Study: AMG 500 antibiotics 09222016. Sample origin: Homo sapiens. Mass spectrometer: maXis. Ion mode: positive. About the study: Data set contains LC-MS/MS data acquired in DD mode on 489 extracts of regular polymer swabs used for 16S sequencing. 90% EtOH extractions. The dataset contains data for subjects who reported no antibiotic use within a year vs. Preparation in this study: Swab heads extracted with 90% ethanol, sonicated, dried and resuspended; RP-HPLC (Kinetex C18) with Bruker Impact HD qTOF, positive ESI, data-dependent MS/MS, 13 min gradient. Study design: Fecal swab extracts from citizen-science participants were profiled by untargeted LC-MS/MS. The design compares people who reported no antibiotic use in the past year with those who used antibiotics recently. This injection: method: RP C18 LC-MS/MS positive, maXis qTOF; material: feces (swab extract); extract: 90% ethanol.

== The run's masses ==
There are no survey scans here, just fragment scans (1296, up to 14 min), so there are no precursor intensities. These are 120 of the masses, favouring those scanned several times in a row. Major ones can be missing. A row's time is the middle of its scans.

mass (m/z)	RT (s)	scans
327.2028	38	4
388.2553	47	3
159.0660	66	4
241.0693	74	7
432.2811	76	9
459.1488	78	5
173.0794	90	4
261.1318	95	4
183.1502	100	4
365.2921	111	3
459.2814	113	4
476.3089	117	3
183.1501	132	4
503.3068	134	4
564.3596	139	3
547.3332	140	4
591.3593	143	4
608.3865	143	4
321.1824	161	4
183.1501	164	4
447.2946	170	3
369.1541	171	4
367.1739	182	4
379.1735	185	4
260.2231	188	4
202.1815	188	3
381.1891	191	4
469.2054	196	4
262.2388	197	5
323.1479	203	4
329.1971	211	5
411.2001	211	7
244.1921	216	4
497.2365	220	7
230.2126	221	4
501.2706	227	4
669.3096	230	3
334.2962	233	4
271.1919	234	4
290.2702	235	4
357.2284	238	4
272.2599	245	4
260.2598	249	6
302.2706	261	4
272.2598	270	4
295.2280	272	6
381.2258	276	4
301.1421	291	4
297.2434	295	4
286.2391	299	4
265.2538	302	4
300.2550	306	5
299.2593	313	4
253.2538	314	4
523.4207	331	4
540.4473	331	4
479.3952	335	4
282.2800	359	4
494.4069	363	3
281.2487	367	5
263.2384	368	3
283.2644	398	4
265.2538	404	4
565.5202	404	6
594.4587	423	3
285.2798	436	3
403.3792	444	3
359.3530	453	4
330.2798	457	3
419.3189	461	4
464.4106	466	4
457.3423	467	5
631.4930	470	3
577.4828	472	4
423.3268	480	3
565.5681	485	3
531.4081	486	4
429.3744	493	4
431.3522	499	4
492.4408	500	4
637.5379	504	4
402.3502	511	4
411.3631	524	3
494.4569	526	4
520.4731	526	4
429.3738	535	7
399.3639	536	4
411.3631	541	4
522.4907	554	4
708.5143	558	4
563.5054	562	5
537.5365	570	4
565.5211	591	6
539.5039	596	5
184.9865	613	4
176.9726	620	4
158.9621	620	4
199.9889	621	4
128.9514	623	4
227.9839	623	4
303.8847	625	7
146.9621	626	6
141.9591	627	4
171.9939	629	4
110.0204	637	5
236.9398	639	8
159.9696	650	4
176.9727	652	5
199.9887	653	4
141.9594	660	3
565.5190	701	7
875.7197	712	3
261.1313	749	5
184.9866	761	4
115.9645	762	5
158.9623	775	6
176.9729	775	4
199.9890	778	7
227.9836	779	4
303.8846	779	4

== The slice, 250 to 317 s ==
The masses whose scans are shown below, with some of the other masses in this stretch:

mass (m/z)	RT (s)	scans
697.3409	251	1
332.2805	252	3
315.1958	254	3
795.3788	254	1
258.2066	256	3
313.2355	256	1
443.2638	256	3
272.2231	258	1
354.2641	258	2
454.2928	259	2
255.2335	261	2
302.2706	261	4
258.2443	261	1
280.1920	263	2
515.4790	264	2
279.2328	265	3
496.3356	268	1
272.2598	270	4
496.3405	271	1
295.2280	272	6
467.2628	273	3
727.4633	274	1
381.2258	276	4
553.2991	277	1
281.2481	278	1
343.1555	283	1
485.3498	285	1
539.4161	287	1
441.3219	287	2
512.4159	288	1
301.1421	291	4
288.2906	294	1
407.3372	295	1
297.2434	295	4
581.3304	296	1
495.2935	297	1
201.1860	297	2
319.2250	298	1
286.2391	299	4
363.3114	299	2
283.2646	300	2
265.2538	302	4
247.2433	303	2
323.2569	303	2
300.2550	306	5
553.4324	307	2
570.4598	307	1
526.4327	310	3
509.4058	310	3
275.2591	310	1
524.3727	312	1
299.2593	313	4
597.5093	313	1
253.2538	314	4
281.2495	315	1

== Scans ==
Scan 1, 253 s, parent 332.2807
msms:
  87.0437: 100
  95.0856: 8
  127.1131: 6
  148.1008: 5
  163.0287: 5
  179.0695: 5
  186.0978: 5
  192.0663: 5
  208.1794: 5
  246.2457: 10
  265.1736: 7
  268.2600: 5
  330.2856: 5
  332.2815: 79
Tentative composition C18H38NO4+. A better scan would help confirm this.
Peak assignments: 87.0437: C4H7O2+; 95.0856: C7H11+; 332.2815: precursor

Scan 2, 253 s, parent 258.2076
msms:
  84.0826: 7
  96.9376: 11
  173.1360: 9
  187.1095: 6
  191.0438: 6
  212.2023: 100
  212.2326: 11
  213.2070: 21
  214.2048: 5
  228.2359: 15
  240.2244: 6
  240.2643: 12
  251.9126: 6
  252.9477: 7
The ion is C14H28NO3+. A better scan would help confirm this.
Peak assignments: 212.2023: C13H26NO+ loss of CH2O2

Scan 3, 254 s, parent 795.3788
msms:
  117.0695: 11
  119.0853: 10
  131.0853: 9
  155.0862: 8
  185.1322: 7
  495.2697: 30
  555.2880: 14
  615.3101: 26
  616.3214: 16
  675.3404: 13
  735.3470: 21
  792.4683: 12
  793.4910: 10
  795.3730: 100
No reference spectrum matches. No formula scored well. Low-mass fragments fit 155.0862 C12H11+, 131.0853 C10H11+, 119.0853 C9H11+, 117.0695 C9H9+.

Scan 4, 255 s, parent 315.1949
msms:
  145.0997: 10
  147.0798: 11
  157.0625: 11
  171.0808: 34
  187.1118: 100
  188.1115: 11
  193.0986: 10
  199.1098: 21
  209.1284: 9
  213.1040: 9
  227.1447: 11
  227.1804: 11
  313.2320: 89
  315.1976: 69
Tentatively CC(C)c1ccc2c(c1)C(=O)CC1C(C)(C(=O)O)CCCC21C (C20H26O3, [M+H]+). Likely class: Prenol lipids.
Peak assignments: 147.0798: C10H11O+; 171.0808: C12H11O+; 187.1118: C13H15O+; 227.1447: C16H19O+ loss of C4H8O2; 227.1804: C17H23+ loss of C3H4O3; 315.1976: precursor
Ranked candidates for C20H26O3 [M+H]+: CC(C)c1ccc2c(c1)C(=O)CC1C(C)(C(=O)O)CCCC21C, p=52%; none of these, p=48%

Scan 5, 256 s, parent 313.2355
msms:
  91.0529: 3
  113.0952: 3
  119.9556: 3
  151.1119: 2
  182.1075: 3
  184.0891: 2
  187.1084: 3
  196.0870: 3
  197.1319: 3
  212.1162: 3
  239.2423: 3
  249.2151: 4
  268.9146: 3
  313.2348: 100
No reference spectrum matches. No formula scored well.

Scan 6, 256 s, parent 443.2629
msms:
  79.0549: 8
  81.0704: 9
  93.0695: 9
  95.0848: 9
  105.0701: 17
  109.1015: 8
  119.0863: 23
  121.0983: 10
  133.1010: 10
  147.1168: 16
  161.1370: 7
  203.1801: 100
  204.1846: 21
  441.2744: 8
Tentative composition C23H39O8+.
Peak assignments: 79.0549: C6H7+; 81.0704: C6H9+; 93.0695: C7H9+; 95.0848: C7H11+; 105.0701: C8H9+; 109.1015: C8H13+; 119.0863: C9H11+; 133.1010: C10H13+; 147.1168: C11H15+; 203.1801: C15H23+
Ranked candidates for C23H38O8 [M+H]+: Cochliobolin E, CC(=O)OCC1C2C(COC3OC(CO)C(O)C(O)C3O)=C(C)C1(C)CCC2C(C)C, p=11%; none of these, p=89%

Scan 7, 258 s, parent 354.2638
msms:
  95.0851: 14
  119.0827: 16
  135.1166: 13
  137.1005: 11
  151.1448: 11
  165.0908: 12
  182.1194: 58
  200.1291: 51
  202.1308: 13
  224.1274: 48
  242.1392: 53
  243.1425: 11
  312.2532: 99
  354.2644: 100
The ion is C20H36NO4+.
Peak assignments: 95.0851: C7H11+; 135.1166: C10H15+; 165.0908: C10H13O2+; 200.1291: C10H18NO3+; 224.1274: C12H18NO3+; 242.1392: C12H20NO4+; 312.2532: C18H34NO3+ loss of C2H2O; 354.2644: precursor

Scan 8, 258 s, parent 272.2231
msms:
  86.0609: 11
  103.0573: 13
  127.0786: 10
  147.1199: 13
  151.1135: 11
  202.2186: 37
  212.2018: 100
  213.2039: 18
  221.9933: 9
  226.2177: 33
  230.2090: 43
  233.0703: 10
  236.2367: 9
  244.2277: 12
C15H30NO3+; most likely C15H29NO3 as [M+H]+. No structure assigned.
Peak assignments: 86.0609: C4H8NO+; 212.2018: C13H26NO+ loss of C2H4O2; 226.2177: C14H28NO+ loss of CH2O2; 244.2277: C14H30NO2+ loss of CO

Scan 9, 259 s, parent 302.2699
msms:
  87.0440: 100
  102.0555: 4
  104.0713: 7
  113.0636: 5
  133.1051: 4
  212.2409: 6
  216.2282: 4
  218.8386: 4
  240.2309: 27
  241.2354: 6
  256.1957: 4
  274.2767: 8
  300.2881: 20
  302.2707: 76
Tentative composition C17H36NO3+.
Peak assignments: 87.0440: C4H7O2+; 102.0555: C4H8NO2+; 104.0713: C4H10NO2+; 302.2707: precursor

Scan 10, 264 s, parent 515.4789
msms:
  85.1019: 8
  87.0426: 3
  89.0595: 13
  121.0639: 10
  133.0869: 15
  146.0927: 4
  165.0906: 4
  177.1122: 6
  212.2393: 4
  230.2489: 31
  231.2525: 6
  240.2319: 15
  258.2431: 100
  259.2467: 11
The ion at 258.2431 would be the monomer if this is a proton-bound dimer. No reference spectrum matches. No formula scored well. Low-mass fragments fit 133.0869 C6H13O3+, 89.0595 C4H9O2+, 85.1019 C6H13+. Often a marker: 133.0869 (polyethylene glycol unit); isomers are possible.

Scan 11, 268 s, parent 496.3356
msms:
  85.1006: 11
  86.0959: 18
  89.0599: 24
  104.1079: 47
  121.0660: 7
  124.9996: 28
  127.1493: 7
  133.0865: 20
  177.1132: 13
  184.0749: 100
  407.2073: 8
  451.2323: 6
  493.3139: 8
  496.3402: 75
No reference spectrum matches. No formula scored well. Low-mass fragments fit 133.0865 C6H13O3+, 127.1493 C9H19+, 121.0660 C8H9O+, 104.1079 C5H14NO+, 89.0599 C4H9O2+, 86.0959 C5H12N+, 85.1006 C6H13+. Often a marker: 133.0865 (polyethylene glycol unit), 104.1079 (choline), 89.0599 (polyethylene glycol unit); isomers are possible.

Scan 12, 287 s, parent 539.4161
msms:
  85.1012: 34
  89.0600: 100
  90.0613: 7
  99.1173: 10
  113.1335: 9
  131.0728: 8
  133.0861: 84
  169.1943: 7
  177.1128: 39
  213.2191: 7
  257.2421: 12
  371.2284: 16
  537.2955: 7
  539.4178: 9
C28H59O9+; most likely C28H58O9 as [M+H]+. No structure assigned. Likely class: Organooxygen compounds.
Peak assignments: 85.1012: C6H13+; 89.0600: C4H9O2+; 99.1173: C7H15+; 113.1335: C8H17+; 133.0861: C6H13O3+; 169.1943: C12H25+; 177.1128: C8H17O4+; 371.2284: C16H35O9+; 539.4178: precursor
Ranked candidates for C28H58O9 [M+H]+: Octaethylene glycol monododecyl ether, CCCCCCCCCCCCOCCOCCOCCOCCOCCOCCOCCOCCO, p=50%; none of these, p=50%

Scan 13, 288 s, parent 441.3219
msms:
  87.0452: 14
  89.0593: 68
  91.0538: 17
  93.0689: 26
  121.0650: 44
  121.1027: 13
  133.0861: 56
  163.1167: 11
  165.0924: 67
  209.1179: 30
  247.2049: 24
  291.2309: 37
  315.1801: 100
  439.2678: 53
C25H45O6+; most likely C25H44O6 as [M+H]+. No structure assigned. Likely class: Benzene and substituted derivatives.
Peak assignments: 87.0452: C4H7O2+; 91.0538: C7H7+; 121.0650: C8H9O+; 165.0924: C10H13O2+; 209.1179: C12H17O3+; 247.2049: C17H27O+; 291.2309: C19H31O2+; 315.1801: C16H27O6+
Ranked candidates for C25H44O6 [M+H]+: CCCCCCC(C)(C)c1ccc(OCCOCCOCCOCCOCCO)cc1, p=23%; CCCCCCCCCc1ccc(OCCOCCOCCOCCOCCO)cc1, p=22%; none of these, p=55%

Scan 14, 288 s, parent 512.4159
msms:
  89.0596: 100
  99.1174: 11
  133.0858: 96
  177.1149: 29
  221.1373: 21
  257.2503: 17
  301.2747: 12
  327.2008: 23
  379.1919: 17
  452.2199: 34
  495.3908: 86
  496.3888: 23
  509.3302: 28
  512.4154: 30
The ion is C26H58NO8+. Likely class: Organooxygen compounds.
Peak assignments: 89.0596: C4H9O2+; 99.1174: C7H15+; 133.0858: C6H13O3+; 177.1149: C11H15NO+•; 221.1373: C10H21O5+; 327.2008: C14H31O8+; 495.3908: C26H55O8+ loss of NH3; 512.4154: precursor

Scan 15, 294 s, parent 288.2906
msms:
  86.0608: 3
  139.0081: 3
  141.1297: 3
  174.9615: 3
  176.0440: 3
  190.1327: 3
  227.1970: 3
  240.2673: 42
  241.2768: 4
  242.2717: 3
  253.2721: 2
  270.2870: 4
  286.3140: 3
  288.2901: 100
C17H38NO2+; most likely C17H37NO2 as [M+H]+. No structure assigned.

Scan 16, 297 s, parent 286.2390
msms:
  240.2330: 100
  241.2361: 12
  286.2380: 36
C16H32NO3+; most likely C16H31NO3 as [M+H]+. No structure assigned.
Peak assignments: 240.2330: C15H30NO+ loss of CH2O2; 286.2380: precursor

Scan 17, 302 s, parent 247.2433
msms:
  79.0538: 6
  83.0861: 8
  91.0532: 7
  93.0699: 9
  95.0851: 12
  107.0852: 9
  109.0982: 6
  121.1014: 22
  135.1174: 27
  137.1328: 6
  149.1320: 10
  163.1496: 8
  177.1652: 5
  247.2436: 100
The ion is C18H31+.
Peak assignments: 79.0538: C6H7+; 83.0861: C6H11+; 93.0699: C7H9+; 95.0851: C7H11+; 107.0852: C8H11+; 121.1014: C9H13+; 135.1174: C10H15+; 137.1328: C10H17+; 149.1320: C11H17+ loss of C7H14; 177.1652: C13H21+ loss of C5H10; 247.2436: precursor

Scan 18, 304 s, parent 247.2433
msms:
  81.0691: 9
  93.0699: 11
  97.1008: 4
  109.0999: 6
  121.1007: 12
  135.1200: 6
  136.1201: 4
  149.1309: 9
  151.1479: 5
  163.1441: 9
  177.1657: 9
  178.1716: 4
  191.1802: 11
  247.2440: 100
Tentative composition C18H31+. A better scan would help confirm this.

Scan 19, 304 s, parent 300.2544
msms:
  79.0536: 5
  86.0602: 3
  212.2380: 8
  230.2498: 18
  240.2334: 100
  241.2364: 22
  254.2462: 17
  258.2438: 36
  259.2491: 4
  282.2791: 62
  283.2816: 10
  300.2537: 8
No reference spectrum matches. No formula scored well. Mass differences fit C2H2O to 258.2438, C2H4O2 to 240.2334.

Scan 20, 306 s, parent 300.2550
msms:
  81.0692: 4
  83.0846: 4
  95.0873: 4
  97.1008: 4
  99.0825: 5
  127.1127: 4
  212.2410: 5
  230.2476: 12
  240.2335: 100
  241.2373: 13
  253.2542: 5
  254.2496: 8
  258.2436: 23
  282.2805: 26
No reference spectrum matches. Tentative formulas, best first: C17H34NO3+ 0.69. The first would be C17H33NO3 as [M+H]+. If C17H34NO3+: fragments: 258.2436 C15H32NO2+, 254.2496 C16H32NO+, 240.2335 C15H30NO+, 230.2476 C14H32NO+, 81.0692 C6H9+. Mass differences fit C2H2O to 258.2436, C2H4O2 to 240.2335.

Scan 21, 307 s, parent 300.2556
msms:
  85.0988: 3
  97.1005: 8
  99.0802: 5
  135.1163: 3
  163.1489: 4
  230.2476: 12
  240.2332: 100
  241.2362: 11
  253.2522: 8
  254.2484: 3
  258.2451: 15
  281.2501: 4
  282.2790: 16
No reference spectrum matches. No formula scored well. Mass differences fit C2H2O to 258.2451. Low-mass fragments fit 97.1005 C7H13+.

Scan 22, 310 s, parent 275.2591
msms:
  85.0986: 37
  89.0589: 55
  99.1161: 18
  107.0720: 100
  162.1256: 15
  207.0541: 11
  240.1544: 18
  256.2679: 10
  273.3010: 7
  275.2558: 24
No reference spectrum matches. No formula scored well. Low-mass fragments fit 99.1161 C7H15+, 89.0589 C4H9O2+. Often a marker: 89.0589 (polyethylene glycol unit); isomers are possible.

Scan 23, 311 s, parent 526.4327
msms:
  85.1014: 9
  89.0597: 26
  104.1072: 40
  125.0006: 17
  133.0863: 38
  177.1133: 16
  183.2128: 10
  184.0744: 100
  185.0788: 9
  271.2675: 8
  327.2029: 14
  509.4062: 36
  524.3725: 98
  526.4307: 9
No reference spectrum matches. No formula scored well. Mass differences fit NH3 to 509.4062. Low-mass fragments fit 104.1072 C5H14NO+, 89.0597 C4H9O2+, 85.1014 C6H13+. Often a marker: 104.1072 (choline), 89.0597 (polyethylene glycol unit); isomers are possible.

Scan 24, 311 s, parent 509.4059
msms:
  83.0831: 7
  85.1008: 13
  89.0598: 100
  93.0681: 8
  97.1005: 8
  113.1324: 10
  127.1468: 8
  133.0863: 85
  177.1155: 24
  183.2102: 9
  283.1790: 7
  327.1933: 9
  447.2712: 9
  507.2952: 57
Tentative composition C27H57O8+. Likely class: Organooxygen compounds.
Peak assignments: 85.1008: C6H13+; 97.1005: C7H13+; 113.1324: C8H17+; 183.2102: C13H27+

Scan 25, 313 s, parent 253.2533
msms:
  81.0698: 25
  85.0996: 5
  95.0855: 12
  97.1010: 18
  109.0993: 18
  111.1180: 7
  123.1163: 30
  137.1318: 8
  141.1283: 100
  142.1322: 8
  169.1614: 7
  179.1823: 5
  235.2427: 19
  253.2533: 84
The ion is C17H33O+.
Peak assignments: 81.0698: C6H9+; 95.0855: C7H11+; 97.1010: C7H13+; 111.1180: C8H15+; 123.1163: C9H15+; 137.1318: C10H17+; 141.1283: C9H17O+; 235.2427: C17H31+ loss of H2O; 253.2533: precursor

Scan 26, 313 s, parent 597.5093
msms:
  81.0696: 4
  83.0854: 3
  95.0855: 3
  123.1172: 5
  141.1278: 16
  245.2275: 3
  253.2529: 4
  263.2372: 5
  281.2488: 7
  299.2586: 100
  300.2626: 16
The ion is C36H69O6+. Likely class: Fatty Acyls.
Peak assignments: 81.0696: C6H9+; 123.1172: C9H15+; 141.1278: C9H17O+; 253.2529: C17H33O+; 263.2372: C18H31O+; 281.2488: C18H33O2+; 299.2586: C18H35O3+

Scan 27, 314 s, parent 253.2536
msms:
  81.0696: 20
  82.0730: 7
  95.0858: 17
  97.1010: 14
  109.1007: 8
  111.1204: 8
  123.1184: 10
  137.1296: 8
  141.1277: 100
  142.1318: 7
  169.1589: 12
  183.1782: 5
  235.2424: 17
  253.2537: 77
C17H33O+; most likely C17H32O as [M+H]+. No structure assigned.
Peak assignments: 81.0696: C6H9+; 95.0858: C7H11+; 97.1010: C7H13+; 109.1007: C8H13+; 141.1277: C9H17O+; 169.1589: C11H21O+ loss of C6H12; 235.2424: C17H31+ loss of H2O; 253.2537: precursor

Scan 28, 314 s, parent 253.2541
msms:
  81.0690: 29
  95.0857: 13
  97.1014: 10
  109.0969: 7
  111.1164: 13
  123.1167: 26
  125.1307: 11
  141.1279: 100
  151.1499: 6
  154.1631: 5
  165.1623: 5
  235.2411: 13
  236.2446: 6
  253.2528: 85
C17H33O+; most likely C17H32O as [M+H]+. No structure assigned.
Peak assignments: 81.0690: C6H9+; 95.0857: C7H11+; 97.1014: C7H13+; 111.1164: C8H15+; 123.1167: C9H15+; 141.1279: C9H17O+; 235.2411: C17H31+ loss of H2O; 253.2528: precursor

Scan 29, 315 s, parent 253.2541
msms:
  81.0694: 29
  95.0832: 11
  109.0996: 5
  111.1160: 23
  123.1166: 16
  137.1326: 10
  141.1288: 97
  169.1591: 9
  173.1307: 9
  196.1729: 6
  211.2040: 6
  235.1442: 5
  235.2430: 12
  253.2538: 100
Tentative composition C17H33O+. A better scan would help confirm this.

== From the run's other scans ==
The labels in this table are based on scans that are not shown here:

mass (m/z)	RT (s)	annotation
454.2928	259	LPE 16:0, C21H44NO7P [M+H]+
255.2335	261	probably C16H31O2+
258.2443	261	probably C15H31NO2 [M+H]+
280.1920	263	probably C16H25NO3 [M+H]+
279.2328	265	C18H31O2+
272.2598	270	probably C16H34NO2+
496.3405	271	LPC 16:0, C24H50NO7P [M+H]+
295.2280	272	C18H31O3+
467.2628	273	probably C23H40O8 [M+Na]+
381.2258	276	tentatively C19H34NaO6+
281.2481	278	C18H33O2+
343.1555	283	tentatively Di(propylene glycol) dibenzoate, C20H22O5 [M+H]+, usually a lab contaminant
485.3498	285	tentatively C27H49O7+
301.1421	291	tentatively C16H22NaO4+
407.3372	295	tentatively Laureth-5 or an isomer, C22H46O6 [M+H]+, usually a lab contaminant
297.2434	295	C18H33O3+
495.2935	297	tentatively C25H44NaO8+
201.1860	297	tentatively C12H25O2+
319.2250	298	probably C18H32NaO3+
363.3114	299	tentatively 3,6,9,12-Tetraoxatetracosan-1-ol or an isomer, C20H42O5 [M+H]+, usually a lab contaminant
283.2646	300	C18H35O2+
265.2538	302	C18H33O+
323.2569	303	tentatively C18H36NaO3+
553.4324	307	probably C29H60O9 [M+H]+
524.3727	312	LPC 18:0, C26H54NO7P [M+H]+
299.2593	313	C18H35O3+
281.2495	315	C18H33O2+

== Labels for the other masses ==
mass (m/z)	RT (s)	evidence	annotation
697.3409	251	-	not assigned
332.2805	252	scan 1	tentatively C18H38NO4+
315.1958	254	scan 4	tentatively CC(C)c1ccc2c(c1)C(=O)CC1C(C)(C(=O)O)CCCC21C, C20H26O3 [M+H]+
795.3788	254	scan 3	not assigned
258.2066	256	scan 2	probably C14H28NO3+
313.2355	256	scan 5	not assigned
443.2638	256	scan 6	tentatively C23H39O8+
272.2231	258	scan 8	probably C15H29NO3 [M+H]+
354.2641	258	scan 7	C20H36NO4+
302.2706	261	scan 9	tentatively C17H36NO3+
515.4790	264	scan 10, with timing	probably [2M+H]+ of the molecule that gives 258.2443 (C15H31NO2)
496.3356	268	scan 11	not assigned
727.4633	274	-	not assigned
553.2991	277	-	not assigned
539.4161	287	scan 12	probably C28H58O9 [M+H]+
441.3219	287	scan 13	probably C25H44O6 [M+H]+
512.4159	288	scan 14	C26H58NO8+
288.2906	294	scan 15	probably C17H37NO2 [M+H]+
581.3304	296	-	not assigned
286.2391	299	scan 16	probably C16H31NO3 [M+H]+
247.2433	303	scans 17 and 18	C18H31+
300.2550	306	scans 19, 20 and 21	not assigned
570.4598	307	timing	probably [M+NH4]+ of the molecule that gives 553.4324 (C29H60O9)
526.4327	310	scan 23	not assigned
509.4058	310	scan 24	tentatively C27H57O8+
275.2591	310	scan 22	not assigned
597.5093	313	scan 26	C36H69O6+
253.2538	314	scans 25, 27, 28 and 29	probably C17H32O [M+H]+

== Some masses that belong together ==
- At 261 s, 2 masses probably come from one molecule, C15H31NO2: 258.2443 [M+H]+ and 515.4790 [2M+H]+.
- At 307 s, 2 masses probably come from one molecule, C29H60O9: 553.4324 [M+H]+ and 570.4598 [M+NH4]+.